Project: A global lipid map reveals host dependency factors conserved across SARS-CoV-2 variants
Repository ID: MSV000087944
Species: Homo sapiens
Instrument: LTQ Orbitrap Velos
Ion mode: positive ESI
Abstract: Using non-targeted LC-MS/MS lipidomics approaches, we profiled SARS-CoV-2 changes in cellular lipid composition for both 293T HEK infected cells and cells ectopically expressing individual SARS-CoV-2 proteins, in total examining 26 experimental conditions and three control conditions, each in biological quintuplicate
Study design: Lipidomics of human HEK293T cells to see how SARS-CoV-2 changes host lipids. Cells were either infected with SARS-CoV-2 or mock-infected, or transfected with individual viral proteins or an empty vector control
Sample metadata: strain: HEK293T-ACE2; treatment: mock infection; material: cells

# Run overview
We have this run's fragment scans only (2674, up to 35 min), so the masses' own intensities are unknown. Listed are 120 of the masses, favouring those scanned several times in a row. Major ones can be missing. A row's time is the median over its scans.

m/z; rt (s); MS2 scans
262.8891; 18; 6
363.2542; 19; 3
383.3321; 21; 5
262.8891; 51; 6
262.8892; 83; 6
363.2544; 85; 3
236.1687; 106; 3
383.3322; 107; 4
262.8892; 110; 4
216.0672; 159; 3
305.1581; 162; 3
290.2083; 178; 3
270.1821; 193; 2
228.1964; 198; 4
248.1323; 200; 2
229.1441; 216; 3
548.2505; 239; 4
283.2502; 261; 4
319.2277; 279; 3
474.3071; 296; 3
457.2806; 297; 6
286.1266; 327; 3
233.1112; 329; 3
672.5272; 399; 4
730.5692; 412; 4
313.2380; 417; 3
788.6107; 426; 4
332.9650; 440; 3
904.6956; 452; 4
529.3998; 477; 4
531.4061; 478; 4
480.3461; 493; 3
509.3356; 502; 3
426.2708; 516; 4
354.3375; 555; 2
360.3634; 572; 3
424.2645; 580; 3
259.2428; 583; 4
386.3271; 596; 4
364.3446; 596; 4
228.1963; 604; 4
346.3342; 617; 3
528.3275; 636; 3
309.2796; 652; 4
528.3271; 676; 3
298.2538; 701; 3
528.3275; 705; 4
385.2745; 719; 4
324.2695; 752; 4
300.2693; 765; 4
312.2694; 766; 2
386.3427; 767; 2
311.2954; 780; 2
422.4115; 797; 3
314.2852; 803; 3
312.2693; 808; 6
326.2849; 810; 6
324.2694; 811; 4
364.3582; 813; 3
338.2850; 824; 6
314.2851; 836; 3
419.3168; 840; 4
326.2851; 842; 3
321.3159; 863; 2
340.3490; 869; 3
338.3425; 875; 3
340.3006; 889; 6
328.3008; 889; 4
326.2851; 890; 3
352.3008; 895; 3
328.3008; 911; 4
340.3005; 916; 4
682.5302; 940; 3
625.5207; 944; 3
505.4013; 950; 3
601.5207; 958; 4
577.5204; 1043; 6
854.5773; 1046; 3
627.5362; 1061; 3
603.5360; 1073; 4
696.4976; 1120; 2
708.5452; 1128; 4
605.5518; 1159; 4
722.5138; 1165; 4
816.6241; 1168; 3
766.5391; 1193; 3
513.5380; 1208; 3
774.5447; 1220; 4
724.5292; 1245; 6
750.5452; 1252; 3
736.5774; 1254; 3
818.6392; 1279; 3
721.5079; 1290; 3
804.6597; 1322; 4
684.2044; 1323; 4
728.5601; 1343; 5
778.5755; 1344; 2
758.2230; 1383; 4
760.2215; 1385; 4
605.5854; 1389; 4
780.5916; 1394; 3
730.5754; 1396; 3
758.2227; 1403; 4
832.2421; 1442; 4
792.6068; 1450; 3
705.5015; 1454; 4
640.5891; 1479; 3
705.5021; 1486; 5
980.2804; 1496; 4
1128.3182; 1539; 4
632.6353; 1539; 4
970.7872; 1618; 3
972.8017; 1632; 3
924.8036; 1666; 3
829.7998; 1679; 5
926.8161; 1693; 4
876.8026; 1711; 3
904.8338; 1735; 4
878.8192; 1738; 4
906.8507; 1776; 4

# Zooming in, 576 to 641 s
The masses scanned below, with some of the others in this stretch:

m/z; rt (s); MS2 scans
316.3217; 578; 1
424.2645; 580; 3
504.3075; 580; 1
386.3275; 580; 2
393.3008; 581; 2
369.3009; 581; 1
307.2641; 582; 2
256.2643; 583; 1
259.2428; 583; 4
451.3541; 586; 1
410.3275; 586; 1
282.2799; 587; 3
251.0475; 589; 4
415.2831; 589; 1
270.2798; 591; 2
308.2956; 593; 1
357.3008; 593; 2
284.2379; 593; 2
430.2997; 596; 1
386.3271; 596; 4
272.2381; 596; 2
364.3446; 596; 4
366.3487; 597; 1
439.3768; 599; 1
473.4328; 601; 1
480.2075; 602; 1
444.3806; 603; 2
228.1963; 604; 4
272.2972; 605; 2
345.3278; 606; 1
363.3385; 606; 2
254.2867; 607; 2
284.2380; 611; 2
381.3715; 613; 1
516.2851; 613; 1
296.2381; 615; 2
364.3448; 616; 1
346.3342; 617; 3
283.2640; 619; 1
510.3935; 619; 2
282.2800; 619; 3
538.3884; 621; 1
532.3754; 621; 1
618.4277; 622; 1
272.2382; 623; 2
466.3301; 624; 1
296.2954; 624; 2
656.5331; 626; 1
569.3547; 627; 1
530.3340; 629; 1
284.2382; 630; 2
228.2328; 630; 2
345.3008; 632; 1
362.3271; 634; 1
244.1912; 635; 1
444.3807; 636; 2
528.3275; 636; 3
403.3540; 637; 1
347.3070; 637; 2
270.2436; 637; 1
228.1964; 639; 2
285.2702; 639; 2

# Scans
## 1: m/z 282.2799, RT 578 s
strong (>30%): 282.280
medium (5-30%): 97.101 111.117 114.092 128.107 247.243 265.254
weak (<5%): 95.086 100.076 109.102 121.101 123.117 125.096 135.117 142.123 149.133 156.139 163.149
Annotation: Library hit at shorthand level: FA 18:1 amide | C18H35NO | [M+H]+. The chain is known only by its carbons and double bonds.
Annotated peaks:
- 282.280 = C18H36NO+ precursor
- 265.254 = C18H33O+
- 247.243 = C18H31+
- 156.139 = C9H18NO+
- 149.133 = C11H17+
- 142.123 = C8H16NO+
- 135.117 = C10H15+
- 128.107 = C7H14NO+
- 125.096 = C8H13O+
- 123.117 = C9H15+
- 121.101 = C9H13+
- 114.092 = C6H12NO+
- 111.117 = C8H15+
- 109.102 = C8H13+
- 100.076 = C5H10NO+
- 97.101 = C7H13+
- 95.086 = C7H11+

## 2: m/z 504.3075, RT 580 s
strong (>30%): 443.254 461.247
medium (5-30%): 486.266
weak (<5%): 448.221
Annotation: Ion formula C23H48NNaO7P+; adduct and structure open. A better scan would help confirm this.

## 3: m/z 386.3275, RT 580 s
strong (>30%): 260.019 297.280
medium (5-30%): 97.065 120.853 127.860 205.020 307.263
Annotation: Ion formula C22H44NO4+; adduct and structure open.
Annotated peaks:
- 307.263 = C20H35O2+
- 297.280 = C19H37O2+
- 97.065 = C6H9O+

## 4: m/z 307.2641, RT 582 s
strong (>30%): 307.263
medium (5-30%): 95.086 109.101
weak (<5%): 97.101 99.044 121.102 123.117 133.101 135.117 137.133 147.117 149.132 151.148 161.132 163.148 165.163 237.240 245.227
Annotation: Ion formula C20H35O2+; adduct and structure open.
Annotated peaks:
- 307.263 = C20H35O2+ precursor
- 245.227 = C18H29+
- 165.163 = C12H21+
- 163.148 = C12H19+
- 161.132 = C12H17+
- 151.148 = C11H19+
- 149.132 = C11H17+
- 147.117 = C11H15+
- 137.133 = C10H17+
- 135.117 = C10H15+
- 133.101 = C10H13+
- 123.117 = C9H15+
- 121.102 = C9H13+
- 109.101 = C8H13+
- 99.044 = C5H7O2+
- 97.101 = C7H13+
- 95.086 = C7H11+

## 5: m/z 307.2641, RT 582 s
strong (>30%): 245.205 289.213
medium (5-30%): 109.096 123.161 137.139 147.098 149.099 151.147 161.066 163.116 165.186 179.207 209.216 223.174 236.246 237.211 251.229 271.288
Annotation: Best ion formula, uncertain: C20H35O2+. A better scan would help confirm this. Much of the strong signal is not assigned to this ion.

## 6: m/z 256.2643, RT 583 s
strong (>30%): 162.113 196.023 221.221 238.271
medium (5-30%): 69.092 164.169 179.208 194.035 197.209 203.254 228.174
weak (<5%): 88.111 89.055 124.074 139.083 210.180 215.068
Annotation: Ion formula C16H34NO+; adduct and structure open. A better scan would help confirm this. Much of the strong signal is not assigned to this ion.

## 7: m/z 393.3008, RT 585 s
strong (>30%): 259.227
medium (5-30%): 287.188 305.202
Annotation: Best ion formula, uncertain: C24H41O4+.
Candidates for C24H40O4 [M+H]+, with the chance of each:
- Deoxycholic acid, CC(CCC(=O)O)C1CCC2C3CCC4CC(O)CCC4(C)C3CC(O)C12C, p=0.16
- none of these, p=0.84
Annotated peaks:
- 259.227 = C15H31O3+

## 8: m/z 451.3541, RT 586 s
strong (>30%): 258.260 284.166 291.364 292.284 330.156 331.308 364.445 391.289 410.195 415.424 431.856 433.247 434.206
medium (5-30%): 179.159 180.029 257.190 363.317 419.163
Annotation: Best ion formula, uncertain: C26H47N2O4+. Much of the strong signal is not assigned to this ion.

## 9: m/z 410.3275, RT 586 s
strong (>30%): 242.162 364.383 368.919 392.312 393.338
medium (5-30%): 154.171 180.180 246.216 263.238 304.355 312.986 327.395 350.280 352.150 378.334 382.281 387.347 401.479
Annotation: Best ion formula, uncertain: C24H44NO4+. Much of the strong signal is not assigned to this ion.

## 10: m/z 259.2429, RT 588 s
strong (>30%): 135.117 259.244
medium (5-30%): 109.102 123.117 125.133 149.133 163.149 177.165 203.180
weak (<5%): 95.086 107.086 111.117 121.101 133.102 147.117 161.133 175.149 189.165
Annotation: Ion formula C19H31+; adduct and structure open.
Annotated peaks:
- 259.244 = C19H31+ precursor
- 203.180 = C15H23+
- 177.165 = C13H21+
- 175.149 = C13H19+
- 163.149 = C12H19+
- 161.133 = C12H17+
- 149.133 = C11H17+
- 147.117 = C11H15+
- 135.117 = C10H15+
- 133.102 = C10H13+
- 125.133 = C9H17+
- 123.117 = C9H15+
- 121.101 = C9H13+
- 111.117 = C8H15+
- 109.102 = C8H13+
- 107.086 = C8H11+
- 95.086 = C7H11+

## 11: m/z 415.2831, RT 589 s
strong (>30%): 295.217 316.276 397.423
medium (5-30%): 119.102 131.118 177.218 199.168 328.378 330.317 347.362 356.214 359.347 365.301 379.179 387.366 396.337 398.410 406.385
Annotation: Best ion formula, uncertain: C24H40NaO4+. This ion alone may not settle the call. Much of the strong signal is not assigned to this ion.

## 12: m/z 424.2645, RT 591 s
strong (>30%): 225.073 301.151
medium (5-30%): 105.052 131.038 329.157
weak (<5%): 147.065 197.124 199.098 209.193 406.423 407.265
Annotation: Ion formula C30H34NO+; adduct and structure open. A better scan would help confirm this. Much of the strong signal is not assigned to this ion.

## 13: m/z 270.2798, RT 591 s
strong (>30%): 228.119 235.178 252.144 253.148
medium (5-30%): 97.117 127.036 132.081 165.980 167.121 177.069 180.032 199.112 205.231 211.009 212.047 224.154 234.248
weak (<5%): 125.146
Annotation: Best ion formula, uncertain: C17H36NO+. A better scan would help confirm this. Much of the strong signal is not assigned to this ion.

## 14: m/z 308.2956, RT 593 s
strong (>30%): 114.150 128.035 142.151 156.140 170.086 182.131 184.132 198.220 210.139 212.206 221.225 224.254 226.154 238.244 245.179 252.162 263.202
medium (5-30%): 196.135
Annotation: Best ion formula, uncertain: C20H38NO+. Much of the strong signal is not assigned to this ion.

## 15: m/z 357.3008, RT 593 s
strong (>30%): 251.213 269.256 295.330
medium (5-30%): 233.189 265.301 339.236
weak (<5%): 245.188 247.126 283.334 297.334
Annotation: Best ion formula, uncertain: C21H41O4+. A better scan would help confirm this. Much of the strong signal is not assigned to this ion.

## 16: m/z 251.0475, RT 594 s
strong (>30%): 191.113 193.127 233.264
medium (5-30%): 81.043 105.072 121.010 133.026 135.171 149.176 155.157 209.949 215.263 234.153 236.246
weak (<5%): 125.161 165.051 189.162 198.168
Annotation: Best ion formula, uncertain: C12H12O4P+. A better scan would help confirm this. Much of the strong signal is not assigned to this ion.

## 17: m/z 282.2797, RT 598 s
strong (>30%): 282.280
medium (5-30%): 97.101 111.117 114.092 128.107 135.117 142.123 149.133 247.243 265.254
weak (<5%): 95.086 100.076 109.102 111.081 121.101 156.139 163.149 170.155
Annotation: A weak lead: FA 18:1 amide, C18H35NO, [M+H]+.
Annotated peaks:
- 282.280 = C18H36NO+ precursor
- 265.254 = C18H33O+
- 247.243 = C18H31+
- 170.155 = C10H20NO+
- 156.139 = C9H18NO+
- 149.133 = C11H17+
- 142.123 = C8H16NO+
- 135.117 = C10H15+
- 128.107 = C7H14NO+
- 121.101 = C9H13+
- 114.092 = C6H12NO+
- 111.117 = C8H15+
- 111.081 = C7H11O+
- 109.102 = C8H13+
- 100.076 = C5H10NO+
- 97.101 = C7H13+
- 95.086 = C7H11+

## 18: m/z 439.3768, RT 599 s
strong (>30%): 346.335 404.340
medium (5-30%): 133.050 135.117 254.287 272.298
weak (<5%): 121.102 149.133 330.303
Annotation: Mass differences fit H2O + NH3 to 404.340. Low-mass fragments fit 135.117 C10H15+, 133.050 C5H9O4+.

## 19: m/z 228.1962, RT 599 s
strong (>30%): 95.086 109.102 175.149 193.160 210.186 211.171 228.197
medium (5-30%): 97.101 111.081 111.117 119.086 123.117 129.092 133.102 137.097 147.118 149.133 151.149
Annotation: Ion formula C13H26NO2+; adduct and structure open.
Annotated peaks:
- 228.197 = C13H26NO2+ precursor
- 211.171 = C13H23O2+
- 210.186 = C13H24NO+
- 193.160 = C13H21O+
- 175.149 = C13H19+
- 151.149 = C11H19+
- 149.133 = C11H17+
- 147.118 = C11H15+
- 133.102 = C10H13+
- 129.092 = C7H13O2+
- 123.117 = C9H15+
- 119.086 = C9H11+
- 111.117 = C8H15+
- 111.081 = C7H11O+
- 109.102 = C8H13+
- 97.101 = C7H13+
- 95.086 = C7H11+

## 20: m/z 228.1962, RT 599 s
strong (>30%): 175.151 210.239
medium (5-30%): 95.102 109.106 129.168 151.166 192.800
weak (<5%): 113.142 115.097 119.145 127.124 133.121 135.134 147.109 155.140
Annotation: Best ion formula, uncertain: C13H26NO2+. Much of the strong signal is not assigned to this ion.

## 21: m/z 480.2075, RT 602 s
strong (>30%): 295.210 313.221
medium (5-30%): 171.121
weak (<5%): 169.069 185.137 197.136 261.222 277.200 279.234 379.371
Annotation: Best ion formula, uncertain: C25H38NO2S3+.
Annotated peaks:
- 313.221 = C18H33O2S+
- 295.210 = C18H31OS+
- 171.121 = C10H19S+

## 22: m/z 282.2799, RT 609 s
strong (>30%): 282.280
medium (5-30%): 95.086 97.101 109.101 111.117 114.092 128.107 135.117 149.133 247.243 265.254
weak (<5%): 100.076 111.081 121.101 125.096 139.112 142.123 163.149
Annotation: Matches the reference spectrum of FA 18:1 amide: C18H35NO, ion [M+H]+.
Annotated peaks:
- 282.280 = C18H36NO+ precursor
- 265.254 = C18H33O+
- 247.243 = C18H31+
- 149.133 = C11H17+
- 142.123 = C8H16NO+
- 139.112 = C9H15O+
- 135.117 = C10H15+
- 128.107 = C7H14NO+
- 125.096 = C8H13O+
- 121.101 = C9H13+
- 114.092 = C6H12NO+
- 111.117 = C8H15+
- 111.081 = C7H11O+
- 109.101 = C8H13+
- 100.076 = C5H10NO+
- 97.101 = C7H13+
- 95.086 = C7H11+

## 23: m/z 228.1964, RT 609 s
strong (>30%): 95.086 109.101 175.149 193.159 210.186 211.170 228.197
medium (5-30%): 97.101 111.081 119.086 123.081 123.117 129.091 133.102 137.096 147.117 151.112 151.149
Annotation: Ion formula C13H26NO2+; adduct and structure open.
Annotated peaks:
- 228.197 = C13H26NO2+ precursor
- 211.170 = C13H23O2+
- 210.186 = C13H24NO+
- 193.159 = C13H21O+
- 175.149 = C13H19+
- 151.149 = C11H19+
- 151.112 = C10H15O+
- 147.117 = C11H15+
- 133.102 = C10H13+
- 129.091 = C7H13O2+
- 123.117 = C9H15+
- 123.081 = C8H11O+
- 119.086 = C9H11+
- 111.081 = C7H11O+
- 109.101 = C8H13+
- 97.101 = C7H13+
- 95.086 = C7H11+

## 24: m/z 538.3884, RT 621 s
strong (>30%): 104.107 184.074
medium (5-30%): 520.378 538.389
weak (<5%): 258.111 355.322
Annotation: Fragments are those of a lysophosphatidylcholine. Mass fits LPC 19:0, C27H56NO7P, as [M+H]+.
Annotated peaks:
- 538.389 = C27H57NO7P+ precursor
- 520.378 = C27H55NO6P+
- 184.074 = C5H15NO4P+
- 104.107 = C5H14NO+

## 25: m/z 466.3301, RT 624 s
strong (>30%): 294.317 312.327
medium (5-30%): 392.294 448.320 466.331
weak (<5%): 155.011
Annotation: Likely formula C23H48NO6P ([M+H]+, ion C23H49NO6P+).
Annotated peaks:
- 466.331 = C23H49NO6P+ precursor
- 448.320 = C23H47NO5P+
- 392.294 = C20H43NO4P+
- 312.327 = C20H42NO+
- 294.317 = C20H40N+

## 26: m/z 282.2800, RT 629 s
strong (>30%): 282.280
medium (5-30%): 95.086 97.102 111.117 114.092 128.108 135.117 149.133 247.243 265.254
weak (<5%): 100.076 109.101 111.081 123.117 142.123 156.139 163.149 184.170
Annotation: C18H35NO, seen as [M+H]+: FA 18:1 amide.
Annotated peaks:
- 282.280 = C18H36NO+ precursor
- 265.254 = C18H33O+
- 247.243 = C18H31+
- 184.170 = C11H22NO+
- 156.139 = C9H18NO+
- 149.133 = C11H17+
- 142.123 = C8H16NO+
- 135.117 = C10H15+
- 128.108 = C7H14NO+
- 123.117 = C9H15+
- 114.092 = C6H12NO+
- 111.117 = C8H15+
- 111.081 = C7H11O+
- 109.101 = C8H13+
- 100.076 = C5H10NO+
- 97.102 = C7H13+
- 95.086 = C7H11+

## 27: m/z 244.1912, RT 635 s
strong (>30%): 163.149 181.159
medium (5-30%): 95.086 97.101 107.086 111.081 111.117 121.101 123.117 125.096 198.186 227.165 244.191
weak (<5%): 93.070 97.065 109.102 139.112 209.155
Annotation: Ion formula C13H26NO3+; adduct and structure open.
Annotated peaks:
- 244.191 = C13H26NO3+ precursor
- 227.165 = C13H23O3+
- 198.186 = C12H24NO+
- 181.159 = C12H21O+
- 163.149 = C12H19+
- 125.096 = C8H13O+
- 123.117 = C9H15+
- 121.101 = C9H13+
- 111.117 = C8H15+
- 111.081 = C7H11O+
- 107.086 = C8H11+
- 97.101 = C7H13+
- 97.065 = C6H9O+
- 95.086 = C7H11+

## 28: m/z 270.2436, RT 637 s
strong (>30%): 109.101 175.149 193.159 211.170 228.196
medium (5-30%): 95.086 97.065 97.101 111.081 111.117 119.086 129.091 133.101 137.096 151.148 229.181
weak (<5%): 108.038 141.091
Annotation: Ion formula C16H32NO2+; adduct and structure open.
Annotated peaks:
- 228.196 = C13H26NO2+
- 211.170 = C13H23O2+
- 193.159 = C13H21O+
- 175.149 = C13H19+
- 151.148 = C11H19+
- 141.091 = C8H13O2+
- 137.096 = C9H13O+
- 133.101 = C10H13+
- 129.091 = C7H13O2+
- 119.086 = C9H11+
- 111.117 = C8H15+
- 111.081 = C7H11O+
- 109.101 = C8H13+
- 97.101 = C7H13+
- 97.065 = C6H9O+
- 95.086 = C7H11+

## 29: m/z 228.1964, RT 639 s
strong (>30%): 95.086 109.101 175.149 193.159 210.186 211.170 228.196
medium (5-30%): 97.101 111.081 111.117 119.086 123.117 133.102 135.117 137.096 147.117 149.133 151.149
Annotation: Ion formula C13H26NO2+; adduct and structure open.
Annotated peaks:
- 228.196 = C13H26NO2+ precursor
- 211.170 = C13H23O2+
- 210.186 = C13H24NO+
- 193.159 = C13H21O+
- 175.149 = C13H19+
- 151.149 = C11H19+
- 149.133 = C11H17+
- 147.117 = C11H15+
- 135.117 = C10H15+
- 133.102 = C10H13+
- 123.117 = C9H15+
- 119.086 = C9H11+
- 111.117 = C8H15+
- 111.081 = C7H11O+
- 109.101 = C8H13+
- 97.101 = C7H13+
- 95.086 = C7H11+

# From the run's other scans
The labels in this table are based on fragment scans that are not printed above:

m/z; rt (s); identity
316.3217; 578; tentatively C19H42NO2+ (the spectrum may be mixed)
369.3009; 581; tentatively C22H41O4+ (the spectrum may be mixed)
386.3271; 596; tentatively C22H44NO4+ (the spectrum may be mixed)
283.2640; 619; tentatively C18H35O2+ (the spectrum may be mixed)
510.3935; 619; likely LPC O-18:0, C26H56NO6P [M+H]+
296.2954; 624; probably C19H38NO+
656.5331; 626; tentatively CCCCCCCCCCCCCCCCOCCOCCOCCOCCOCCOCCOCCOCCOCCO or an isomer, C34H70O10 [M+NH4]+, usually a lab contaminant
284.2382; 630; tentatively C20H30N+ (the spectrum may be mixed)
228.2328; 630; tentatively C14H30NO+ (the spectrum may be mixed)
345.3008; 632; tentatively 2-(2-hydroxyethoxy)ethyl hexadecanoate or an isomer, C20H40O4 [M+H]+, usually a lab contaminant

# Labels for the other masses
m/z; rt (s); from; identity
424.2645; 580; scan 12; probably C30H34NO+ (the spectrum may be mixed)
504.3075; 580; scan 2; probably C23H48NNaO7P+
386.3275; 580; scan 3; C22H44NO4+
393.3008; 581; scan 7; tentatively C24H41O4+
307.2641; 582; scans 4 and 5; C20H35O2+
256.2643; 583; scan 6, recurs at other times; probably C16H34NO+ (the spectrum may be mixed) (perhaps background, or a peak's tail)
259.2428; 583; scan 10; C19H31+
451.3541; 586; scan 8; tentatively C26H47N2O4+ (the spectrum may be mixed)
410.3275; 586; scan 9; tentatively C24H44NO4+ (the spectrum may be mixed)
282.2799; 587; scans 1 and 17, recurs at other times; putatively FA 18:1 amide, C18H35NO [M+H]+, usually a lab contaminant (perhaps background, or a peak's tail)
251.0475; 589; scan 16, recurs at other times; tentatively C12H12O4P+ (the spectrum may be mixed) (perhaps background, or a peak's tail)
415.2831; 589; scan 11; tentatively C24H40NaO4+ (the spectrum may be mixed)
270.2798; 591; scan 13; tentatively C17H36NO+ (the spectrum may be mixed)
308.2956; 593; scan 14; tentatively C20H38NO+ (the spectrum may be mixed)
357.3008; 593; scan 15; tentatively C21H41O4+ (the spectrum may be mixed)
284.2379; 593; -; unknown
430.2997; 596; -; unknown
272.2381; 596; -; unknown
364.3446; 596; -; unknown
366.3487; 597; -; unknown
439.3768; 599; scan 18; unknown
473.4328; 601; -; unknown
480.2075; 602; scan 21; tentatively C25H38NO2S3+
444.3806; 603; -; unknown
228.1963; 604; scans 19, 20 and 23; C13H26NO2+
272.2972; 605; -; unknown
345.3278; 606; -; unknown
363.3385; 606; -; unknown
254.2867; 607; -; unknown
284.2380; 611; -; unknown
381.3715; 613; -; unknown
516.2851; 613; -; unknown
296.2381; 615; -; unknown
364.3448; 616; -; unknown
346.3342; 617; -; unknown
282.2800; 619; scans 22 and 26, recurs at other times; putatively FA 18:1 amide, C18H35NO [M+H]+, usually a lab contaminant (perhaps background, or a peak's tail)
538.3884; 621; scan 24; LPC 19:0, C27H56NO7P [M+H]+
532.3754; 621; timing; probably [M+Na]+ of the molecule that gives 510.3935 (likely LPC O-18:0)
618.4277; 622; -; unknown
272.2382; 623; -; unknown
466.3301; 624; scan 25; probably C23H48NO6P [M+H]+
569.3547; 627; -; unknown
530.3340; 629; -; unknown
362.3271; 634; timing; probably [M+NH4]+ of the molecule that gives 345.3008 (tentatively 2-(2-hydroxyethoxy)ethyl hexadecanoate or an isomer), usually a lab contaminant
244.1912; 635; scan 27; C13H26NO3+
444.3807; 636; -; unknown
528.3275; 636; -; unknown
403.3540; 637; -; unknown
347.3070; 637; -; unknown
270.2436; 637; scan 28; C16H32NO2+
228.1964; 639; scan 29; C13H26NO2+
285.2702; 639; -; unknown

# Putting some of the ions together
- At 619 s, 2 masses probably come from one molecule, likely LPC O-18:0 (C26H56NO6P): 510.3935 [M+H]+ and 532.3754 [M+Na]+.
- At 632 s, 2 masses probably come from one molecule, tentatively 2-(2-hydroxyethoxy)ethyl hexadecanoate or an isomer (C20H40O4), usually a lab contaminant: 345.3008 [M+H]+ and 362.3271 [M+NH4]+.